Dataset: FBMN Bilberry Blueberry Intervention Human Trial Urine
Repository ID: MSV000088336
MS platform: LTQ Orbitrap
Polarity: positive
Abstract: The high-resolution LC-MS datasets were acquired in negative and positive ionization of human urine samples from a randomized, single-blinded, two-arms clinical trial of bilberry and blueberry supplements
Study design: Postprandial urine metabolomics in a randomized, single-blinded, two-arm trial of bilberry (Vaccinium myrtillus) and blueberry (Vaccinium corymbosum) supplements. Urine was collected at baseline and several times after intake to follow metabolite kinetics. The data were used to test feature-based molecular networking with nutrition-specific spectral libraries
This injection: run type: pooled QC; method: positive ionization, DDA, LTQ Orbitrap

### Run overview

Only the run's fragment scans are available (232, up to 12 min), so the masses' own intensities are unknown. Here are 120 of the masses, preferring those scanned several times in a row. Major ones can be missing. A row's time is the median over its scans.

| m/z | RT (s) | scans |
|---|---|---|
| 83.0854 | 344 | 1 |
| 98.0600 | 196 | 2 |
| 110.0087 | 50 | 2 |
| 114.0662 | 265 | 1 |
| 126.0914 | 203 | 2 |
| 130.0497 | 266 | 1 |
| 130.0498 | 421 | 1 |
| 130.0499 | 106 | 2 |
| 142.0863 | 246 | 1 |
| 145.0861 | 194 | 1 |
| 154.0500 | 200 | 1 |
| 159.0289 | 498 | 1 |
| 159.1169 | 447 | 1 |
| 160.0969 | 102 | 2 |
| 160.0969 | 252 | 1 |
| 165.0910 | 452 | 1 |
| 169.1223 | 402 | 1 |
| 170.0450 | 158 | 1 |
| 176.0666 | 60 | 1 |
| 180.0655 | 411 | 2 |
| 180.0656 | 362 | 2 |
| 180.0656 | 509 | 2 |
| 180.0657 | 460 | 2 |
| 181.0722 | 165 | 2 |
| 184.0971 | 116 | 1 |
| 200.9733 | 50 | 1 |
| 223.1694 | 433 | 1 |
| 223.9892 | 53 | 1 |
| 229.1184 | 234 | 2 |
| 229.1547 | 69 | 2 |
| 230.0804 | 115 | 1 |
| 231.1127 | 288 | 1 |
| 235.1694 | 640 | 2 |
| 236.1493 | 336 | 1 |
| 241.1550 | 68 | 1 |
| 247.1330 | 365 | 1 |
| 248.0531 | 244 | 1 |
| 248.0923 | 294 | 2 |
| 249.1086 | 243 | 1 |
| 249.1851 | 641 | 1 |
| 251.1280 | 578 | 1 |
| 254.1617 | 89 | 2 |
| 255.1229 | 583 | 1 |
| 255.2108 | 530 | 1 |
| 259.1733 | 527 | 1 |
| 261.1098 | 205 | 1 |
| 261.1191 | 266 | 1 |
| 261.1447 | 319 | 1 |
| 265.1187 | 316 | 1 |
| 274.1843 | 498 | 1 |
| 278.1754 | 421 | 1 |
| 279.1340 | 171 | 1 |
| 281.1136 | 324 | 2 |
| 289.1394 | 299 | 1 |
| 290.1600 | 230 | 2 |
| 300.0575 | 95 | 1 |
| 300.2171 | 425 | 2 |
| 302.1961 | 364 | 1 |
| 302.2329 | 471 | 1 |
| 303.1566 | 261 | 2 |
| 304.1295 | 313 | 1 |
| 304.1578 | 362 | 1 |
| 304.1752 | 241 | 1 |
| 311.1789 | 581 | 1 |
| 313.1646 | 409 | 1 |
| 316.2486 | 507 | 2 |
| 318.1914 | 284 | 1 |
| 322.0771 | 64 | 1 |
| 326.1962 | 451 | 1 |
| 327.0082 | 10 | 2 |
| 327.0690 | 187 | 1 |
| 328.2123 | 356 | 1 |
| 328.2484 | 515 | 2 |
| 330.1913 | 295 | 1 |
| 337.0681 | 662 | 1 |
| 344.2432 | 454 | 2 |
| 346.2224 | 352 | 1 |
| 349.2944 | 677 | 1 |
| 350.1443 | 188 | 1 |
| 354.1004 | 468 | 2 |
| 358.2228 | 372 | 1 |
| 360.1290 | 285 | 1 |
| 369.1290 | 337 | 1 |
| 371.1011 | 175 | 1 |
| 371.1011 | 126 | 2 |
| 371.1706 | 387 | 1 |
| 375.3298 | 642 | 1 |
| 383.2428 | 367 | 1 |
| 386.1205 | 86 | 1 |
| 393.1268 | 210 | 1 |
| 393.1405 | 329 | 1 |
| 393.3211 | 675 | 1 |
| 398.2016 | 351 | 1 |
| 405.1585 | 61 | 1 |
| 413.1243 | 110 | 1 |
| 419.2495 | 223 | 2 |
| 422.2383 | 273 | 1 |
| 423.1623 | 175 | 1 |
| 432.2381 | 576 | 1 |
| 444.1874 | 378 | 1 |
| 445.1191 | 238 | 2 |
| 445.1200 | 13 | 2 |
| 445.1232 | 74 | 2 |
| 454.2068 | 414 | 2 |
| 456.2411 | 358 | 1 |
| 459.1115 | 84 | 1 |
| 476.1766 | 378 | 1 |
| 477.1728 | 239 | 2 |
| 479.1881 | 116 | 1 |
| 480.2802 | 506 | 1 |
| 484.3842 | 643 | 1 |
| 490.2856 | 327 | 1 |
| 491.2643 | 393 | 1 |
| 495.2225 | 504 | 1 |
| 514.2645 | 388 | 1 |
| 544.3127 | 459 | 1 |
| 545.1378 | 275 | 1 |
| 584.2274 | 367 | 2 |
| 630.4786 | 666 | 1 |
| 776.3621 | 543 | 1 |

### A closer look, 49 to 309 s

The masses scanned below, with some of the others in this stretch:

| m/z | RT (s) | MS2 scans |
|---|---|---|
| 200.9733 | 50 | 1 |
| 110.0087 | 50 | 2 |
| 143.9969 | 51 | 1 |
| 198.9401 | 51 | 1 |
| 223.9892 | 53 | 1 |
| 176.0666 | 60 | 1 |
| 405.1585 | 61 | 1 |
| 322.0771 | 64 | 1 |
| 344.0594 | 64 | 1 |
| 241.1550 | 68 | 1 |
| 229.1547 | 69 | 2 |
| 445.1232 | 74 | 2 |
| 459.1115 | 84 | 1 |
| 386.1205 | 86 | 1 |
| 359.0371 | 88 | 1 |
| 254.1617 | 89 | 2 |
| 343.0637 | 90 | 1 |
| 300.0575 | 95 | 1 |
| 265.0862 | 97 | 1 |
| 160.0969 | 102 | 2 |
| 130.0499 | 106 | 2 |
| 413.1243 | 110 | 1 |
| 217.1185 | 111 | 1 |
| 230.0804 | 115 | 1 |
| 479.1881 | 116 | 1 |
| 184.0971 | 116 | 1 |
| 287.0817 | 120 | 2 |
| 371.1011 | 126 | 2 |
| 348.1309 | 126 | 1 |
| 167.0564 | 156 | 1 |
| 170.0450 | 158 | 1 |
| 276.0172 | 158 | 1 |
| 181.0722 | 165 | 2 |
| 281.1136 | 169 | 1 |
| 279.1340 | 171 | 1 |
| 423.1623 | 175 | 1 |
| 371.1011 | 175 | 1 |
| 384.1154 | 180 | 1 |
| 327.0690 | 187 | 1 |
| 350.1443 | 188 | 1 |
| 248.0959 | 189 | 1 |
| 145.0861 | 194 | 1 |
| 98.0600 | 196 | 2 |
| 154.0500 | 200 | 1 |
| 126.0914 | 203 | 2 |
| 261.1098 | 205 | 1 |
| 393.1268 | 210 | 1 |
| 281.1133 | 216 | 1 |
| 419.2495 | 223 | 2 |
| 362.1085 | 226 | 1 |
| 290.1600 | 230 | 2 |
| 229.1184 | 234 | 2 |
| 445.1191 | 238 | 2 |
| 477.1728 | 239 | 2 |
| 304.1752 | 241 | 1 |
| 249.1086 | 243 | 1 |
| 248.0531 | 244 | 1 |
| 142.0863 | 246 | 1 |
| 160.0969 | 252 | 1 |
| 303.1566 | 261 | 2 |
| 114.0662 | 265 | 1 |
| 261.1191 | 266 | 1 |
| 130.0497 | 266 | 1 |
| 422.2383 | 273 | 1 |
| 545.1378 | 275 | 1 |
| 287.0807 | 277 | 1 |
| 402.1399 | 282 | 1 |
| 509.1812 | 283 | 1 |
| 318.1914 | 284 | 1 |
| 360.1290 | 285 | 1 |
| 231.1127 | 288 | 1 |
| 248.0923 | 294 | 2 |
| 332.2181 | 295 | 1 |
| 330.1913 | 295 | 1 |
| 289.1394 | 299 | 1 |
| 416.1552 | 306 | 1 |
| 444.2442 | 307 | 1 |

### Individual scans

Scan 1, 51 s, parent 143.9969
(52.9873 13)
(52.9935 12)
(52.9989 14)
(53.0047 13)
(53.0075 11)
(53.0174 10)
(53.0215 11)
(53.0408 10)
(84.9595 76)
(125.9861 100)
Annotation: Losses from the precursor: H2O to 125.9861.

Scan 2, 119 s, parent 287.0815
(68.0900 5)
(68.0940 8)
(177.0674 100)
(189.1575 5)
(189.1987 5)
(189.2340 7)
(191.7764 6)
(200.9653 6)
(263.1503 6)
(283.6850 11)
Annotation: Tentative composition C9H21O6P2+. This scan alone may not settle the call. Confidence 0.72.
Ranked candidates for C9H20O6P2 [M+H]+: 24% CCC1(COP(C)(=O)OC)COP(C)(=O)OC1; 76% other
Peaks: 177.0674 C7H14O3P+

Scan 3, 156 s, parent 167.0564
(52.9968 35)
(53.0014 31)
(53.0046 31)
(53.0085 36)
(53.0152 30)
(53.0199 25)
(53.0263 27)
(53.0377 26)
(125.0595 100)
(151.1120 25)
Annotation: Unassigned.

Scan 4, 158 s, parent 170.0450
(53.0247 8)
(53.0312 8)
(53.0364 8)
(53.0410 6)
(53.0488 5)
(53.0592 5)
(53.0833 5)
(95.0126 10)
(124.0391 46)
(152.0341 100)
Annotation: Ion formula C7H8NO4+; adduct and structure open. This scan alone may not settle the call. Confidence 0.96.
Ranked candidates for C7H7NO4 [M+H]+: 21% N-(2-furoyl)glycine, O=C(O)CNC(=O)c1ccco1; 3% 3,5-Dihydroxyanthranilic acid, Nc1c(O)cc(O)cc1C(=O)O; 76% other
Peaks: 95.0126 C5H3O2+; 124.0391 C6H6NO2+; 152.0341 C7H6NO3+

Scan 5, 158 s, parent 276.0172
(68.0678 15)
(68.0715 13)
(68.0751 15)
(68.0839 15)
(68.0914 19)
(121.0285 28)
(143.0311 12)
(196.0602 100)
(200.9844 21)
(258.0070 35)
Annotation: Tentative composition C9H10NO7S+. Confidence 0.75.
Ranked candidates for C9H9NO7S [M+H]+: 21% 4-Hydroxyhippuric acid sulfate, O=C(O)CNC(=O)c1cccc(OS(=O)(=O)O)c1; 79% other
Peaks: 121.0285 C7H5O2+; 196.0602 C9H10NO4+; 200.9844 C7H5O5S+; 258.0070 C9H8NO6S+

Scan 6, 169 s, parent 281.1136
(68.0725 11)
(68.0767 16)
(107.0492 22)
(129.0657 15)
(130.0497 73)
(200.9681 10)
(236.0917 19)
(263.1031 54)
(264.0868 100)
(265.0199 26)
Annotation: Ion formula C13H17N2O5+; adduct and structure open. This scan alone may not settle the call. Confidence 0.96.
Peaks: 107.0492 C7H7O+; 129.0657 C5H9N2O2+; 130.0497 C5H8NO3+; 236.0917 C12H14NO4+; 264.0868 C13H14NO5+

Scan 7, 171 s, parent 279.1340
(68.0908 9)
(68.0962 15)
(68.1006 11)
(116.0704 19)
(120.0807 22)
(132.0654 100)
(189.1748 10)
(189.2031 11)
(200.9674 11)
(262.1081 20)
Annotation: Tentative composition C14H19N2O4+. This scan alone may not settle the call. Confidence 0.69.
Ranked candidates for C14H18N2O4 [M+H]+: 27% NC(Cc1ccccc1)C(=O)N1CC(O)CC1C(=O)O; 6% alpha-ribazole, Cc1cc2ncn(C3OC(CO)C(O)C3O)c2cc1C; 67% other
Peaks: 116.0704 C5H10NO2+; 120.0807 C8H10N+; 132.0654 C5H10NO3+

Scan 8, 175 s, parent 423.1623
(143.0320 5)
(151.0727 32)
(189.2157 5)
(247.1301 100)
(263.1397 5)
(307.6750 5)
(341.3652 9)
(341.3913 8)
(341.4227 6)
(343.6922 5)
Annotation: Tentative composition C19H28NaO9+. Confidence 0.68.
Peaks: 143.0320 C4H8NaO4+; 151.0727 C7H12NaO2+; 247.1301 C13H20NaO3+

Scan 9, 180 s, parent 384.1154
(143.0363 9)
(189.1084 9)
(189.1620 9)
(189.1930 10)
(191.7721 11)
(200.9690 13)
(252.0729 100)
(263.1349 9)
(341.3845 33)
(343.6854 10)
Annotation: Likely S-N6-succinyladenosine, O=C(O)CC(Nc1ncnc2c1ncn2C1OC(CO)C(O)C1O)C(=O)O (C14H17N5O8, [M+H]+). This scan alone may not settle the call. Confidence 0.72.
Ranked candidates for C14H17N5O8 [M+H]+: 72% S-N6-succinyladenosine, O=C(O)CC(Nc1ncnc2c1ncn2C1OC(CO)C(O)C1O)C(=O)O; 28% other
Peaks: 252.0729 C9H10N5O4+ from *n1cnc2c(NC(CC(=O)O)C(=O)O)ncnc21

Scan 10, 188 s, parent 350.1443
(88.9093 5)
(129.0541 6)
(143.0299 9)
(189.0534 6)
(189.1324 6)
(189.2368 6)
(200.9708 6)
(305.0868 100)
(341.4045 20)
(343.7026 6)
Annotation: Losses from the precursor: C2H7N to 305.0868.

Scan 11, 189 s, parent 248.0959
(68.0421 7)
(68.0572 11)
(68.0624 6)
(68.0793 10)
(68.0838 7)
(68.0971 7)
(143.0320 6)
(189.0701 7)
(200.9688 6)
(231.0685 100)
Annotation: Losses from the precursor: NH3 to 231.0685.

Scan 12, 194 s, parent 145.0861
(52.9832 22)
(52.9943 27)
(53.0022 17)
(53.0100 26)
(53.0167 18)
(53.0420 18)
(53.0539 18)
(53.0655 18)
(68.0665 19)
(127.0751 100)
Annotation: Tentative composition C7H13O3+. Some main peaks are unassigned, so the spectrum may be mixed.

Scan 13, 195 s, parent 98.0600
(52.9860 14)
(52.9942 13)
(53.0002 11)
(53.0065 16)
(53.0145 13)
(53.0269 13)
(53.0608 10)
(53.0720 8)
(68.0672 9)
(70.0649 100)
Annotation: Ion formula C5H8NO+; adduct and structure open.

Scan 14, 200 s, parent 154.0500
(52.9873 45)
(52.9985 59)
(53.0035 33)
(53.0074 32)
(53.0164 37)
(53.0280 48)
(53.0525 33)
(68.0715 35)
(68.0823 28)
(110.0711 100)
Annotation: Tentative composition C7H8NO3+. This scan alone may not settle the call. Some main peaks are unassigned, so the spectrum may be mixed.

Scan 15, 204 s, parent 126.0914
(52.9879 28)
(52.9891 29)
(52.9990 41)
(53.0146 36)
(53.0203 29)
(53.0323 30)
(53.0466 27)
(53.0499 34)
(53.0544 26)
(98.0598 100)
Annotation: Tentative composition C7H12NO+. Some main peaks are unassigned, so the spectrum may be mixed.

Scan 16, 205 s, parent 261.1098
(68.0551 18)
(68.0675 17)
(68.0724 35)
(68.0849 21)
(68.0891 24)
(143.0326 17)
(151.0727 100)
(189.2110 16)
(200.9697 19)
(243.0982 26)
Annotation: Tentative composition C13H18NaO4+. Some main peaks are unassigned, so the spectrum may be mixed.

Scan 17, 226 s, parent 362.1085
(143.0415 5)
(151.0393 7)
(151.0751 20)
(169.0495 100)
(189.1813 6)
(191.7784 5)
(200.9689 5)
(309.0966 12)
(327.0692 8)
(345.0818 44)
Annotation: Tentative composition C14H20NO10+. This scan alone may not settle the call. Confidence 0.75.
Peaks: 151.0393 C8H7O3+; 151.0751 C9H11O2+; 169.0495 C8H9O4+; 327.0692 C14H15O9+; 345.0818 C14H17O10+

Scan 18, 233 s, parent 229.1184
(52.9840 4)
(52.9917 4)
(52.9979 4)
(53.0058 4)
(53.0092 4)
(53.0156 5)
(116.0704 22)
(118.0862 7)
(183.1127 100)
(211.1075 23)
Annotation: Ion C10H17N2O4+, likely [M+H]+ of C10H16N2O4; structure open. This scan alone may not settle the call. Confidence 0.75.
Peaks: 116.0704 C5H10NO2+; 118.0862 C5H12NO2+; 183.1127 C9H15N2O2+; 211.1075 C10H15N2O3+

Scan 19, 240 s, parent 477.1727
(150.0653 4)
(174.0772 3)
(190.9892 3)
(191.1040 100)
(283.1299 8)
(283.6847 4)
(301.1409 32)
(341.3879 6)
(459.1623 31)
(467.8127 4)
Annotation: Losses from the precursor: H2O to 459.1623, C6H8O6 to 301.1409.

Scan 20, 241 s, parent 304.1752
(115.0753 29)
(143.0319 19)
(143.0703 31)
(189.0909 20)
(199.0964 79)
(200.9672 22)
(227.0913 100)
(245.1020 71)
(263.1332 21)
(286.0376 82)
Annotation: Tentative composition C14H26NO6+. Confidence 0.74.
Peaks: 115.0753 C6H11O2+; 143.0703 C7H11O3+; 189.0909 C12H13O2+; 199.0964 C10H15O4+; 227.0913 C11H15O5+; 245.1020 C11H17O6+

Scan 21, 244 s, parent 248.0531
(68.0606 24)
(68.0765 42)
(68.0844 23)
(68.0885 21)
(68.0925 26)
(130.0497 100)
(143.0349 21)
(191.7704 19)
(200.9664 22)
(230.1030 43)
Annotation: Tentative composition C10H11NNaO5+. Another ion of the same compound would help confirm this. Some main peaks are unassigned, so the spectrum may be mixed.

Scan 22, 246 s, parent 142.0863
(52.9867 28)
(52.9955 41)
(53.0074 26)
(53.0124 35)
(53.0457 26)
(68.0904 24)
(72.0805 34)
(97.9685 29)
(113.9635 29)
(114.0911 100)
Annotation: Ion formula C7H12NO2+; adduct and structure open. Some main peaks are unassigned, so the spectrum may be mixed.

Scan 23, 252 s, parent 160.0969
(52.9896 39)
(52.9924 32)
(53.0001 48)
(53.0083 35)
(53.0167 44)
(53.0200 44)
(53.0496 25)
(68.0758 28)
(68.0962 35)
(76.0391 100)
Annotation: Ion formula C7H14NO3+; adduct and structure open. Some main peaks are unassigned, so the spectrum may be mixed.

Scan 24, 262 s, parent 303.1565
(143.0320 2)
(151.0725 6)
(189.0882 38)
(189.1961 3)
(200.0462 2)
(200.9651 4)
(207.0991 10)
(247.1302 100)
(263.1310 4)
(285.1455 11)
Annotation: Tentative formulas, best first: C16H24NaO4+ 0.12. Losses from the precursor: H2O to 285.1455.

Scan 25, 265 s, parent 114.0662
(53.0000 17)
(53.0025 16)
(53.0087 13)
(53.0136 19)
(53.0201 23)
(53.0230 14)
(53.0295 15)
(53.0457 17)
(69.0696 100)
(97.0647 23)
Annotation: Tentative composition C4H8N3O+. Some main peaks are unassigned, so the spectrum may be mixed.

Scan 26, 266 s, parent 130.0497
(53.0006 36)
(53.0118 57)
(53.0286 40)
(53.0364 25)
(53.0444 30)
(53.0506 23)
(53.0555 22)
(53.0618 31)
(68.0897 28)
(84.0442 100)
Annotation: Ion formula C5H8NO3+; adduct and structure open. Some main peaks are unassigned, so the spectrum may be mixed.

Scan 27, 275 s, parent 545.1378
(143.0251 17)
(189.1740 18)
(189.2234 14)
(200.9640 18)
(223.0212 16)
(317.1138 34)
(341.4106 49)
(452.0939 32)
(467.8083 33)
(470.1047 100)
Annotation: Tentative composition C21H29N4O9S2+. This scan alone may not settle the call.

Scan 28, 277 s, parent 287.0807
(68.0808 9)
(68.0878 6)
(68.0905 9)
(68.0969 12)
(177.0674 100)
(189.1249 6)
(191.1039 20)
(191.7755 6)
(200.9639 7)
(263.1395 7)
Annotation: Tentative composition C9H21O6P2+. This scan alone may not settle the call. Confidence 0.69.
Ranked candidates for C9H20O6P2 [M+H]+: 24% CCC1(COP(C)(=O)OC)COP(C)(=O)OC1; 76% other
Peaks: 177.0674 C7H14O3P+

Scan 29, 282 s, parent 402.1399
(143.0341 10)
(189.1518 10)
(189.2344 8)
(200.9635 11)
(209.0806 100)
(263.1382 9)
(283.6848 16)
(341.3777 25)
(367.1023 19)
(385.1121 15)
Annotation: Ion C17H24NO10+, likely [M+NH4]+ of C17H20O10; structure open. This scan alone may not settle the call. Confidence 0.77.
Peaks: 143.0341 C6H7O4+; 209.0806 C11H13O4+; 367.1023 C17H19O9+; 385.1121 C17H21O10+

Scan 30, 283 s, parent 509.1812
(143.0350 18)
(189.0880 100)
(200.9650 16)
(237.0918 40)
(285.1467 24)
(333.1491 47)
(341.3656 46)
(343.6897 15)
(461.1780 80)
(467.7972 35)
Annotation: Losses from the precursor: CH4S to 461.1780, C6H8O6 to 333.1491.

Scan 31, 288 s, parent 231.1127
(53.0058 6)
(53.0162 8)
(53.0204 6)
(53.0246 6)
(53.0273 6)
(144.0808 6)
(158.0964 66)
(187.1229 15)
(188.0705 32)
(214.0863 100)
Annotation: Ion C13H15N2O2+, likely [M+H]+ of C13H14N2O2; structure open. Confidence 0.76.
Ranked candidates for C13H14N2O2 [M+H]+: 21% Tetrahydroharman-3-carboxylic acid, CC1NC(C(=O)O)Cc2c1[nH]c1ccccc21; 79% other
Peaks: 144.0808 C10H10N+; 158.0964 C11H12N+; 187.1229 C12H15N2+; 188.0705 C11H10NO2+; 214.0863 C13H12NO2+

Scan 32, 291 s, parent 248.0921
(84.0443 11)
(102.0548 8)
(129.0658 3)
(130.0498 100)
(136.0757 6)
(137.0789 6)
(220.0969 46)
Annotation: Likely N-Phenylacetylglutamic acid, O=C(O)CCC(NC(=O)Cc1ccccc1)C(=O)O (C13H15NO5, [M+H-H2O]+). Confidence 0.70.
Ranked candidates for C13H15NO5 [M+H-H2O]+: 70% N-Phenylacetylglutamic acid, O=C(O)CCC(NC(=O)Cc1ccccc1)C(=O)O; 30% other
Peaks: 84.0443 C4H6NO+; 102.0548 C4H8NO2+; 130.0498 C5H8NO3+; 136.0757 C8H10NO+ from *NC(=O)Cc1ccccc1; 220.0969 C12H14NO3+

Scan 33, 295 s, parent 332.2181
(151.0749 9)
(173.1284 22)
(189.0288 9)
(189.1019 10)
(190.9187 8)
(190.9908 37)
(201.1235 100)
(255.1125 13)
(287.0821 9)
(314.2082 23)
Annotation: Tentative composition C15H30N3O5+. Confidence 0.80.
Ranked candidates for C15H29N3O5 [M+H]+: 13% Ser-Leu-Leu, CC(C)CC(NC(=O)C(CC(C)C)NC(=O)C(N)CO)C(=O)O; 13% Thr-Val-Leu, CC(C)CC(NC(=O)C(NC(=O)C(N)C(C)O)C(C)C)C(=O)O; 7% Ser-Ile-Ile, CCC(C)C(NC(=O)C(NC(=O)C(N)CO)C(C)CC)C(=O)O; 5% Ser-Ile-Leu, CCC(C)C(NC(=O)C(N)CO)C(=O)NC(CC(C)C)C(=O)O; 62% other
Peaks: 151.0749 C9H11O2+; 173.1284 C8H17N2O2+; 201.1235 C9H17N2O3+

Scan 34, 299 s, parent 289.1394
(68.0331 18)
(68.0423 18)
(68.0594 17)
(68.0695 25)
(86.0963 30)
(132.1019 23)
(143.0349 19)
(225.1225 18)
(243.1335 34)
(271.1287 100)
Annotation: Tentative composition C12H21N2O6+.

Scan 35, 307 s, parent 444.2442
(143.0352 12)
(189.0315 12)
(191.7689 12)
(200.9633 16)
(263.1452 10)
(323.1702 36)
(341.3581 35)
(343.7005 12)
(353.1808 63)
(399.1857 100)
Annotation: Losses from the precursor: C2H7N to 399.1857, C3H9NO2 to 353.1808.

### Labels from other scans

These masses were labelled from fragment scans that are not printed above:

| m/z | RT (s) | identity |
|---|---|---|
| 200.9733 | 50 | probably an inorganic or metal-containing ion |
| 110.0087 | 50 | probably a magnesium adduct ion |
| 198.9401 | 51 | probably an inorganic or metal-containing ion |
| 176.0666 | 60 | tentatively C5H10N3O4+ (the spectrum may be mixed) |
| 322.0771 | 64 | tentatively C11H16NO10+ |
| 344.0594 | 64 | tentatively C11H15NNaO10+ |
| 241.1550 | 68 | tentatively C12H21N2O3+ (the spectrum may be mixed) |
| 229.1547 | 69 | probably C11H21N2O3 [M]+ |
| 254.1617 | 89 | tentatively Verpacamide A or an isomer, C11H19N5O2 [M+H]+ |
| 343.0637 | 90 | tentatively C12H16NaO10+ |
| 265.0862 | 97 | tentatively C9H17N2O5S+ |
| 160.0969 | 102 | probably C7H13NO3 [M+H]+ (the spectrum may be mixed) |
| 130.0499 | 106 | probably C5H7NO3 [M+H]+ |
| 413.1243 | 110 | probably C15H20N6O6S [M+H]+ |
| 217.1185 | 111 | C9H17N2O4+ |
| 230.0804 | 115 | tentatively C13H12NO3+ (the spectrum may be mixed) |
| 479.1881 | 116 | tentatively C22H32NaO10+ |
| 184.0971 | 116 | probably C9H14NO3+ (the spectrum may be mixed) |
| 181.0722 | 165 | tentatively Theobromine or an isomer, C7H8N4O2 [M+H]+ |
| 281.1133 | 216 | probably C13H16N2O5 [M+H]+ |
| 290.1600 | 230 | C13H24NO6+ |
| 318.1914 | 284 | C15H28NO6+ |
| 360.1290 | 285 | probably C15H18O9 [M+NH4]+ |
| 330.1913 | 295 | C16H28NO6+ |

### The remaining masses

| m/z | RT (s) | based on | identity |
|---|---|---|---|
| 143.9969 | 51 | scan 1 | no label |
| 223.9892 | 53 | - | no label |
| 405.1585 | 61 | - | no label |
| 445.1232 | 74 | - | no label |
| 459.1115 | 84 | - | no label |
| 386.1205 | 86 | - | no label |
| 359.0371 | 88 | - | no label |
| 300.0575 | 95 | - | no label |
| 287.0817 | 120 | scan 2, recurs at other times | tentatively C9H21O6P2+ (perhaps background, or a peak's tail) |
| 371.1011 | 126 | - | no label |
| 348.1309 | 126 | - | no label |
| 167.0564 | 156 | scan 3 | no label |
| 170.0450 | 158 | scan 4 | probably C7H8NO4+ |
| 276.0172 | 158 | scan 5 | tentatively C9H10NO7S+ |
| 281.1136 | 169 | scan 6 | probably C13H17N2O5+ |
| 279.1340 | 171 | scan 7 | tentatively C14H19N2O4+ |
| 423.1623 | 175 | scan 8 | tentatively C19H28NaO9+ |
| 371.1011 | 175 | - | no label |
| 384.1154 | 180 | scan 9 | likely S-N6-succinyladenosine, C14H17N5O8 [M+H]+ |
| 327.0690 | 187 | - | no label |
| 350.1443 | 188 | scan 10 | no label |
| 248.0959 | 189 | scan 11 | no label |
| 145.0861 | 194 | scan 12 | tentatively C7H13O3+ (the spectrum may be mixed) |
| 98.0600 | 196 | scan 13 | probably C5H8NO+ |
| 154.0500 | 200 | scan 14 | tentatively C7H8NO3+ (the spectrum may be mixed) |
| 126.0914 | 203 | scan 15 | tentatively C7H12NO+ (the spectrum may be mixed) |
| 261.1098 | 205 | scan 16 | tentatively C13H18NaO4+ (the spectrum may be mixed) |
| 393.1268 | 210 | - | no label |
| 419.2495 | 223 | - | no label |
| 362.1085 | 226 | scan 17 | tentatively C14H20NO10+ |
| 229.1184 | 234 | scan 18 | probably C10H16N2O4 [M+H]+ |
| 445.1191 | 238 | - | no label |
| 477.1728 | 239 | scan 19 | no label |
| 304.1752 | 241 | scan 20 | tentatively C14H26NO6+ |
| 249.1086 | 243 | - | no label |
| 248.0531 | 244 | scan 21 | tentatively C10H11NNaO5+ (the spectrum may be mixed) |
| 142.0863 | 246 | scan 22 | probably C7H12NO2+ (the spectrum may be mixed) |
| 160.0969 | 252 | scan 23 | probably C7H14NO3+ (the spectrum may be mixed) |
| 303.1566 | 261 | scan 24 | no label |
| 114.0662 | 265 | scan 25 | tentatively C4H8N3O+ (the spectrum may be mixed) |
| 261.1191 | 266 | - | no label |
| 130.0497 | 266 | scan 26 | probably C5H8NO3+ (the spectrum may be mixed) |
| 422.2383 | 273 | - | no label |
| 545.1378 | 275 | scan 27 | tentatively C21H29N4O9S2+ |
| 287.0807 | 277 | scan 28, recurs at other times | tentatively C9H21O6P2+ (perhaps background, or a peak's tail) |
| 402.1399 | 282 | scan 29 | probably C17H20O10 [M+NH4]+ |
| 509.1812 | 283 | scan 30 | no label |
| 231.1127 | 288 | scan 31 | probably C13H14N2O2 [M+H]+ |
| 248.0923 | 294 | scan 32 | likely N-Phenylacetylglutamic acid, C13H15NO5 [M+H-H2O]+ |
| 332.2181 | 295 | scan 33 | tentatively C15H30N3O5+ |
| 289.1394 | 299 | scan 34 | tentatively C12H21N2O6+ |
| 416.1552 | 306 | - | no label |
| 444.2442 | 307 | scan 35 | no label |